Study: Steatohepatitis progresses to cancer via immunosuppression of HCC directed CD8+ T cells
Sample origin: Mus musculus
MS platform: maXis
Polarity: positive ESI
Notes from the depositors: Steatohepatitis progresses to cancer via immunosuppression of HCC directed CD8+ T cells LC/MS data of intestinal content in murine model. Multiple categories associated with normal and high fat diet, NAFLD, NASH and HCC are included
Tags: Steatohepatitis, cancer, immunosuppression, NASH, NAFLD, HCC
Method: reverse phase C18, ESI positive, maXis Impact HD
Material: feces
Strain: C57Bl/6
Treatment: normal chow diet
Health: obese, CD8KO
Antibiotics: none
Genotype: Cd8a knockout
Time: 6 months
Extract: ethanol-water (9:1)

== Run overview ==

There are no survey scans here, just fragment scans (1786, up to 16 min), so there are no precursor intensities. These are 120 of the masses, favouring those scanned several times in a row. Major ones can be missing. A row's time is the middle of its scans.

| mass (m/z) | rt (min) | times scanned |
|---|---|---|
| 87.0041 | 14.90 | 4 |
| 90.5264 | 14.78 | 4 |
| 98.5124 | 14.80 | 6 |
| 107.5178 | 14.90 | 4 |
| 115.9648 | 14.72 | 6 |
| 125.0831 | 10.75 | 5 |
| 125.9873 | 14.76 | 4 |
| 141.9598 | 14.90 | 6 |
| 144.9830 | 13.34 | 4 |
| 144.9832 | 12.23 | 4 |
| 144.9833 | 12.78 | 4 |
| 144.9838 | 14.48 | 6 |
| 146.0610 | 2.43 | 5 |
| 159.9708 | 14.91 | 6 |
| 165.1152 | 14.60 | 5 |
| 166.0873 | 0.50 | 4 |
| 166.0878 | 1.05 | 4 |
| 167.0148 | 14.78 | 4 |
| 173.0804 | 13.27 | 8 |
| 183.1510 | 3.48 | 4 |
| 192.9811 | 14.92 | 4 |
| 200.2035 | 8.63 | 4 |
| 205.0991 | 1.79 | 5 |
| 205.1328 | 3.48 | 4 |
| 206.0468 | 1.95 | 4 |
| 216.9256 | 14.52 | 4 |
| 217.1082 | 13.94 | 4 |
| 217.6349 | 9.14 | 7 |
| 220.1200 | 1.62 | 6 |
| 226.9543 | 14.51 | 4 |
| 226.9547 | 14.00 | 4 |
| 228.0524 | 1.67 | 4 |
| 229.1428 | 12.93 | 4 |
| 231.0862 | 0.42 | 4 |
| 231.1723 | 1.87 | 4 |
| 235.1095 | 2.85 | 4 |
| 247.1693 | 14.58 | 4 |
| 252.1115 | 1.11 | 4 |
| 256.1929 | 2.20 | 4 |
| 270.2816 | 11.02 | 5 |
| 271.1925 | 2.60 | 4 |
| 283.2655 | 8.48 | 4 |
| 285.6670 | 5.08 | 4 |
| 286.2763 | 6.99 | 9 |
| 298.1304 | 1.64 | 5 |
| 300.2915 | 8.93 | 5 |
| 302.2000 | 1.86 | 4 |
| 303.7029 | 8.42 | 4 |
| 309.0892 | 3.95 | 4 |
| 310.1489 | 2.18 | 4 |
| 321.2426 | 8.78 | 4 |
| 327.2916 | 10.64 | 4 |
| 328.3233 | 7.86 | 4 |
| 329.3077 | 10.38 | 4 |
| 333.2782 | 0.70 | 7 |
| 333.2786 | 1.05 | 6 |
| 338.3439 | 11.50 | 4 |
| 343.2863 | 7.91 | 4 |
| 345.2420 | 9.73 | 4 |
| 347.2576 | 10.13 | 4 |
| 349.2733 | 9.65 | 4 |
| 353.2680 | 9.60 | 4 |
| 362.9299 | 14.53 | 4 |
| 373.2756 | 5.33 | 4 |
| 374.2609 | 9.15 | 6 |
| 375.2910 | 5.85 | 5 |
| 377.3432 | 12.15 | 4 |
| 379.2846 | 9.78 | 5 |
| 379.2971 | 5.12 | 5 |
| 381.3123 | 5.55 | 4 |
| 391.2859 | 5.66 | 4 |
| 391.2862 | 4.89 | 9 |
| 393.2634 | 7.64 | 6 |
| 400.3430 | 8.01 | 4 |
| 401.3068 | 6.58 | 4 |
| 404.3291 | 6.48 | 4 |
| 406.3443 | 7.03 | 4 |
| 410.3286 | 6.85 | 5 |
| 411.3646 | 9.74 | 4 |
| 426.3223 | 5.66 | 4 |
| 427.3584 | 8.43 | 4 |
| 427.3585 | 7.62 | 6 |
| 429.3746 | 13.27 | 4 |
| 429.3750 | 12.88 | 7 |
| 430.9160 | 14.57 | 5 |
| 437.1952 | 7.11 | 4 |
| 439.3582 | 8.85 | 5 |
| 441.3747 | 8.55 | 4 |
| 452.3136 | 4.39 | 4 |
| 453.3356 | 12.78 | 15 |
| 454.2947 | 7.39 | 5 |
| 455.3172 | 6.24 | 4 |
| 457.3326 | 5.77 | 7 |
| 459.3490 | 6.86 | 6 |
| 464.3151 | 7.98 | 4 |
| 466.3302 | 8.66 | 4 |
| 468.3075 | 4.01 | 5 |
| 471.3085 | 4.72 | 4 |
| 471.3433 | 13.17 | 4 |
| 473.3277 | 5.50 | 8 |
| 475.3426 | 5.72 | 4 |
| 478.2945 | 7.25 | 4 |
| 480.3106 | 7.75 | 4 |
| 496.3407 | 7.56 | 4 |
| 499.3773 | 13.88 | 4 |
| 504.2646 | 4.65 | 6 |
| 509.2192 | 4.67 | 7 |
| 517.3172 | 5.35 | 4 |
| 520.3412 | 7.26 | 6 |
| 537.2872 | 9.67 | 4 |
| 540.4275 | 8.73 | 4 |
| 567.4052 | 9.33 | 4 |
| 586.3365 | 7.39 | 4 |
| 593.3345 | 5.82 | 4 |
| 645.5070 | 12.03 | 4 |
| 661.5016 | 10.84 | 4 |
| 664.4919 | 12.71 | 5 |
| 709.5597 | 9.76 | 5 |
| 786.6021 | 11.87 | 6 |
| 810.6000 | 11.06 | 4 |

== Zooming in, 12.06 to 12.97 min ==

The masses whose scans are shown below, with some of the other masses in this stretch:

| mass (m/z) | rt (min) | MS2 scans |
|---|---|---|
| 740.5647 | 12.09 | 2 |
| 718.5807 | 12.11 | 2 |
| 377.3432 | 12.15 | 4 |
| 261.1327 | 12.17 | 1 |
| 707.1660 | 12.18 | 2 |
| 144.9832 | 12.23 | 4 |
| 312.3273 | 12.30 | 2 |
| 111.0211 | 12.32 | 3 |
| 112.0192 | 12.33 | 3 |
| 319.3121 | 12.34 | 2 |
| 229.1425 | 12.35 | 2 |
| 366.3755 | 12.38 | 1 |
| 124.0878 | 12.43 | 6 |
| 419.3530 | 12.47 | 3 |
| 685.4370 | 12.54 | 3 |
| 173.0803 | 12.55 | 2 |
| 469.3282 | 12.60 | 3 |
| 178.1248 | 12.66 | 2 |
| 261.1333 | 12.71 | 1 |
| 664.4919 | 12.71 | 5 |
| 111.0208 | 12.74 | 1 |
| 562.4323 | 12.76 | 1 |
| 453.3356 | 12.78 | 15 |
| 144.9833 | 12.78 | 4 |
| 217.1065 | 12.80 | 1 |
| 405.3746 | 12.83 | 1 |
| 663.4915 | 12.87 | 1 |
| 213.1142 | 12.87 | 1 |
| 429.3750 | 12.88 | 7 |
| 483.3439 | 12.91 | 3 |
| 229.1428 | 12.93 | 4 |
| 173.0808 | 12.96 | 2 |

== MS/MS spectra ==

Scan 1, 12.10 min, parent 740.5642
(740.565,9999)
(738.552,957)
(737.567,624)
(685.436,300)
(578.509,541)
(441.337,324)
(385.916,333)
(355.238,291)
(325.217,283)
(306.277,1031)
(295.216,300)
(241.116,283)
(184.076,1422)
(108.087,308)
Ion formula probably C42H79NO7P+. A better scan would help confirm this.

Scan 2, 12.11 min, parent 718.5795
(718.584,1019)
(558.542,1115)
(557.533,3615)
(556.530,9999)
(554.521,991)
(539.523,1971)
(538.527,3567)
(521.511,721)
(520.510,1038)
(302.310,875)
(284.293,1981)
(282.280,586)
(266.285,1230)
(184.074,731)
Tentatively the lipid HexCer 34:0;O3 (C40H79NO9, [M+H]+).
Annotated peaks: 266.285 C18H36N+ | 282.280 C18H36NO+ | 284.293 C18H38NO+ | 520.510 C34H66NO2+ (C6H14O7 lost) | 521.511 C38H65+ | 539.523 C38H67O+ | 556.530 C34H70NO4+ (C6H10O5 lost) | 558.542 C34H72NO4+ (C6H8O5 lost) | 718.584 C40H80NO9+ precursor

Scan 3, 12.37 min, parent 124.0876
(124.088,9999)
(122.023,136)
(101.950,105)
Ion formula C6H10N3+; adduct and structure open. A better scan would help confirm this.

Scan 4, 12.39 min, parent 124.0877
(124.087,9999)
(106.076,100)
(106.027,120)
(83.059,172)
Ion formula C6H10N3+; adduct and structure open. A better scan would help confirm this.

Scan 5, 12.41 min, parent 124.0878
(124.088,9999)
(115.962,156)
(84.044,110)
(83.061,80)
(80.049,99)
Ion formula C6H10N3+; adduct and structure open. A better scan would help confirm this.

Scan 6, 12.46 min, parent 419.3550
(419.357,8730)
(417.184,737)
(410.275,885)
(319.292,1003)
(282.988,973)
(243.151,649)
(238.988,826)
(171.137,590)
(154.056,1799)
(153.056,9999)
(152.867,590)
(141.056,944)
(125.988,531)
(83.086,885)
Ion formula probably C27H47O3+. A better scan would help confirm this.
Annotated peaks: 83.086 C6H11+ | 141.056 C7H9O3+ | 153.056 C8H9O3+ | 171.137 C10H19O2+ | 419.357 C27H47O3+ precursor

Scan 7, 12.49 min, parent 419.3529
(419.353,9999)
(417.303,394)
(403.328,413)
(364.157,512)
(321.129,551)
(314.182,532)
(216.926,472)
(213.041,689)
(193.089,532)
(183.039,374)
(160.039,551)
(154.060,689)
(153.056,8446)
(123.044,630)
Ion formula probably C27H47O3+. A better scan would help confirm this.
Annotated peaks: 123.044 C7H7O2+ | 153.056 C8H9O3+ | 419.353 C27H47O3+ precursor

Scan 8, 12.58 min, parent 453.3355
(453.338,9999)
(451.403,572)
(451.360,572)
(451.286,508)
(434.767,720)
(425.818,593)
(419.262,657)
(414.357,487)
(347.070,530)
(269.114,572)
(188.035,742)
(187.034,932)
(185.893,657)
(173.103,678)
Ion formula probably C30H45O3+. A better scan would help confirm this.

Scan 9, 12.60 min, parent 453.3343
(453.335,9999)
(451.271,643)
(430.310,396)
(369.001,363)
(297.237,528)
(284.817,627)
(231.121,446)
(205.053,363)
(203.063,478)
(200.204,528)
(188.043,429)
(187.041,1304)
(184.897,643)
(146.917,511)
Ion formula probably C30H45O3+. A better scan would help confirm this.

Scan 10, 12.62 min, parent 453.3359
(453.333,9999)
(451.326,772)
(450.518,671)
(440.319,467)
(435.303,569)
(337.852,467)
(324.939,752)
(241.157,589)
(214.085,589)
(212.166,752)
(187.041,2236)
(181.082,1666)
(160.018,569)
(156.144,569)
Ion formula probably C30H45O3+. A better scan would help confirm this.

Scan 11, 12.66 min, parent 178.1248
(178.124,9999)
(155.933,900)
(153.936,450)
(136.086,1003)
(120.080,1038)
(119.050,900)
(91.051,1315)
Ion formula C11H16NO+; adduct and structure open. A better scan would help confirm this.

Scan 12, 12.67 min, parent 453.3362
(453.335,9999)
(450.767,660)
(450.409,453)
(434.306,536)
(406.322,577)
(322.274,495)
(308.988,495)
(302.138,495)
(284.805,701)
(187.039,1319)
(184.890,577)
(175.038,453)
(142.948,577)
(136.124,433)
Ion formula probably C30H45O3+. A better scan would help confirm this.

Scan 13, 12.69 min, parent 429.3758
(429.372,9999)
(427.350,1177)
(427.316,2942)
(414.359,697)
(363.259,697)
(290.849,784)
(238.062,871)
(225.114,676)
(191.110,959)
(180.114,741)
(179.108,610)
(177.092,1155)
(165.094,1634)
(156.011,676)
Ion formula C29H49O2+; adduct and structure open. A better scan would help confirm this.

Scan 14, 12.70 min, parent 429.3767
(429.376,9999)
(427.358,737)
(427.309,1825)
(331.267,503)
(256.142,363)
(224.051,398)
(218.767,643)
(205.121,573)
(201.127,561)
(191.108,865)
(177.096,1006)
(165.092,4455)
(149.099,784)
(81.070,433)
Ion formula C29H49O2+; adduct and structure open. A better scan would help confirm this.
Annotated peaks: 81.070 C6H9+ | 165.092 C10H13O2+ | 191.108 C12H15O2+ | 201.127 C14H17O+ | 205.121 C13H17O2+ | 429.376 C29H49O2+ precursor

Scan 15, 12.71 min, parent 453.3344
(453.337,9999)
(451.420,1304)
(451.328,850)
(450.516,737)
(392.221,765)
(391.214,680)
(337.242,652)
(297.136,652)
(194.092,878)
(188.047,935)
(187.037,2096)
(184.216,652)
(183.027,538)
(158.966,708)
Ion formula probably C30H45O3+. A better scan would help confirm this.

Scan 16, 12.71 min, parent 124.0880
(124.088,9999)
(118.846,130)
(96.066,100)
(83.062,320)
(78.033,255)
Ion formula probably C6H10N3+.
Annotated peaks: 78.033 C5H4N+ (CH6N2 lost) | 83.062 C4H7N2+ (C2H3N lost) | 124.088 C6H10N3+ precursor

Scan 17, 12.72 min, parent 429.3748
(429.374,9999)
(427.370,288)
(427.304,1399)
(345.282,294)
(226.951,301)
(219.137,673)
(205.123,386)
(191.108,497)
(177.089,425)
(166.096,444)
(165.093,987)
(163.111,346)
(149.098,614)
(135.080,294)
Ion formula C29H49O2+; adduct and structure open. A better scan would help confirm this.

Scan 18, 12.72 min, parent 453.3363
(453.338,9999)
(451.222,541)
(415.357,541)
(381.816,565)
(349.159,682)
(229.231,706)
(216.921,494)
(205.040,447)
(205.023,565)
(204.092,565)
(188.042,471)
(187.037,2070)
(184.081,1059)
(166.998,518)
Ion formula probably C30H45O3+. A better scan would help confirm this.

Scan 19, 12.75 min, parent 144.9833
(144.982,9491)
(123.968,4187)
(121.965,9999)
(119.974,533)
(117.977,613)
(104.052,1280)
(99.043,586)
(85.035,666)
Ion formula probably C5H2N2NaS+. A better scan would help confirm this. Much of the strong signal is not assigned to this ion.

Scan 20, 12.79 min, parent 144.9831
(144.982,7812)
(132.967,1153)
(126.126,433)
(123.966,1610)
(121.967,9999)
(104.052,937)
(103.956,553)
Ion formula probably C5H2N2NaS+. A better scan would help confirm this. Much of the strong signal is not assigned to this ion.

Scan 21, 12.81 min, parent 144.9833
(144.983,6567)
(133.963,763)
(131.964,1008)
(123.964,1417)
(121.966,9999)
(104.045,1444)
Ion formula probably C5H2N2NaS+. A better scan would help confirm this. Much of the strong signal is not assigned to this ion.

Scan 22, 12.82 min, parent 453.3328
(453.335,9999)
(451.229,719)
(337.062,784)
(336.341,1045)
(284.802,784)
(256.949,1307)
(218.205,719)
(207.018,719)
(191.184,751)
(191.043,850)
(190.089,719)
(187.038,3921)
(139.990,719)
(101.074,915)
Ion formula probably C30H45O3+. A better scan would help confirm this.

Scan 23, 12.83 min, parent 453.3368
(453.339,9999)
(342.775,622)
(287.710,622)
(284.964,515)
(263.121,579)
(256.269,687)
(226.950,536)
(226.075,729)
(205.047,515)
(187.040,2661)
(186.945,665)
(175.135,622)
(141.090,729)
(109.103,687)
Ion formula probably C30H45O3+. A better scan would help confirm this.

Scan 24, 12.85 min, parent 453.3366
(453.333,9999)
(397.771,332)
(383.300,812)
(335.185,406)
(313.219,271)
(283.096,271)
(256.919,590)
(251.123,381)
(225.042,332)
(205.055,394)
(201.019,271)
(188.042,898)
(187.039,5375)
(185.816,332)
Ion formula probably C30H45O3+.
Annotated peaks: 187.039 C11H7O3+ | 313.219 C21H29O2+ (C9H16O lost) | 453.333 C30H45O3+ precursor

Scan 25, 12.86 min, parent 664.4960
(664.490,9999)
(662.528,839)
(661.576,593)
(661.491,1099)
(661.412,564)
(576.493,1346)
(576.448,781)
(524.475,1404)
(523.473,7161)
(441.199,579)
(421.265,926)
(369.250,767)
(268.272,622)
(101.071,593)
Ion formula probably C35H71NO8P+.

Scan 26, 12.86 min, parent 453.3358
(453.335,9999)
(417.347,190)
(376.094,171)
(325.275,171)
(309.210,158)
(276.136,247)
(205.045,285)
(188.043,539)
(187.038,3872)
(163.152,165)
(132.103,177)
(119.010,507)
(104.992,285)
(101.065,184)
Ion formula probably C30H45O3+. A better scan would help confirm this.
Annotated peaks: 187.038 C11H7O3+ | 325.275 C20H37O3+ (C10H8 lost) | 453.335 C30H45O3+ precursor

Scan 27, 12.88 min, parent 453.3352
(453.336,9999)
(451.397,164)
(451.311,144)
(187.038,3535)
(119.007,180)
Ion formula probably C30H45O3+. A better scan would help confirm this.
Annotated peaks: 187.038 C11H7O3+ | 453.336 C30H45O3+ precursor

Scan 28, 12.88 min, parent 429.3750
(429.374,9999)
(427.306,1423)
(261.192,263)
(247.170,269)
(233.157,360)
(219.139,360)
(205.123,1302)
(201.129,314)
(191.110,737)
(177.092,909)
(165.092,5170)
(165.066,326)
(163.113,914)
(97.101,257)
Ion C29H49O2+, likely [M+H]+ of C29H48O2; structure open. Likely class: Prenol lipids.
Annotated peaks: 97.101 C7H13+ | 163.113 C11H15O+ | 165.092 C10H13O2+ | 177.092 C11H13O2+ | 201.129 C14H17O+ | 205.123 C13H17O2+ | 219.139 C14H19O2+ | 247.170 C16H23O2+ (C13H26 lost) | 429.374 C29H49O2+ precursor
Chance of each structure for C29H48O2 [M+H]+: Cc1c(C)c2c(c(C)c1O)CCC(C)(C=CCC(C)CCCC(C)CCCC(C)C)O2: 0.25 | Cc1c(C)c2c(c(C)c1O)CCC(C)(CCCC(C)CCCC(C)CCC1CC1C)O2: 0.04 | C=C(C)C(CCC(C)CCCC(C)C)CCC1(C)CCc2c(C)c(O)c(C)c(C)c2O1: 0.03 | other: 0.68

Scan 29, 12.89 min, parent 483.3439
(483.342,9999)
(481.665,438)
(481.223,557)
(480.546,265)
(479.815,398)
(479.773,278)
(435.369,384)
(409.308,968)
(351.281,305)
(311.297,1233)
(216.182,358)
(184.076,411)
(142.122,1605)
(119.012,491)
Ranked ion formulas (unconfirmed): C26H47N2O6+ 0.09.

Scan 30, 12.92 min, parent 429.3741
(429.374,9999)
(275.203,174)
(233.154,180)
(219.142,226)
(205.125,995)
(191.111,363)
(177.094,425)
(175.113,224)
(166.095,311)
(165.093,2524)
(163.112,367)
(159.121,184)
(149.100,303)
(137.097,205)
Ion formula C29H49O2+; adduct and structure open. A better scan would help confirm this.
Annotated peaks: 137.097 C9H13O+ | 163.112 C11H15O+ | 165.093 C10H13O2+ | 175.113 C12H15O+ | 233.154 C15H21O2+ (C14H28 lost) | 275.203 C18H27O2+ (C11H22 lost) | 429.374 C29H49O2+ precursor

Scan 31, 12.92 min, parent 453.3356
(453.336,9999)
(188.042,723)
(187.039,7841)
Ion formula probably C30H45O3+. A better scan would help confirm this.
Annotated peaks: 187.039 C11H7O3+ | 453.336 C30H45O3+ precursor

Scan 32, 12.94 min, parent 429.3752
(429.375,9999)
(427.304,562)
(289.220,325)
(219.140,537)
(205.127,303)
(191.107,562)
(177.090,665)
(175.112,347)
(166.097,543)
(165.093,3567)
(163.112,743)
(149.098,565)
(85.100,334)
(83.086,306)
Ion formula C29H49O2+; adduct and structure open. A better scan would help confirm this.

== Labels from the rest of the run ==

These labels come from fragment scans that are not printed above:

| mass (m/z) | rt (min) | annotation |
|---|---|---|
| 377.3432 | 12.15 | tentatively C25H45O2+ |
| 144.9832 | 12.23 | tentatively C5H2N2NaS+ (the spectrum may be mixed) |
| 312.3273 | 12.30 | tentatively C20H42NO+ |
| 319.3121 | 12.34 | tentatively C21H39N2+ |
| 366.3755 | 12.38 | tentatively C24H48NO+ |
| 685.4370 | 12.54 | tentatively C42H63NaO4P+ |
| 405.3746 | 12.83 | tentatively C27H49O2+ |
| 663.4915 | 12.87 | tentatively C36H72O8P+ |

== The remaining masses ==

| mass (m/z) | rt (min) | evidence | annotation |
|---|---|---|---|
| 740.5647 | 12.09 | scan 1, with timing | tentatively C42H79NO7P+, though it may just be [M+Na]+ of the molecule that gives 718.5807 (tentatively HexCer 34:0;O3) |
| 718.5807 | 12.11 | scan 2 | tentatively HexCer 34:0;O3, C40H79NO9 [M+H]+ |
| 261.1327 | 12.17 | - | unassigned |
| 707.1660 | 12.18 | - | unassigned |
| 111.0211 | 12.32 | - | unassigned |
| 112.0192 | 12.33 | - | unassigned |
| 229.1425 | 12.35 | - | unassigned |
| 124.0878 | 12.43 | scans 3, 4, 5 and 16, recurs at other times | probably C6H10N3+ (perhaps background, or a peak's tail) |
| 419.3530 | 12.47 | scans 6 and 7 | tentatively C27H47O3+ |
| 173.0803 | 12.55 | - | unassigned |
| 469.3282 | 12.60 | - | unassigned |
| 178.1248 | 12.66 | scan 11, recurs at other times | probably C11H16NO+ (perhaps background, or a peak's tail) |
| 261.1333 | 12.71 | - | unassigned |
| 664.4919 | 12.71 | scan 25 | tentatively C35H71NO8P+ |
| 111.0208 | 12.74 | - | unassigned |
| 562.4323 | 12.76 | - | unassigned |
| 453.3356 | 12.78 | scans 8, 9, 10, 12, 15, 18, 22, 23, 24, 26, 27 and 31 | tentatively C30H45O3+ |
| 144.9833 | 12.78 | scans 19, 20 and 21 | tentatively C5H2N2NaS+ (the spectrum may be mixed) |
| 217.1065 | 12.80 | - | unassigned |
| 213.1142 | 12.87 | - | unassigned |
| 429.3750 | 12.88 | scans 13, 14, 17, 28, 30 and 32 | probably C29H48O2 [M+H]+ |
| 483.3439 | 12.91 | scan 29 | unassigned |
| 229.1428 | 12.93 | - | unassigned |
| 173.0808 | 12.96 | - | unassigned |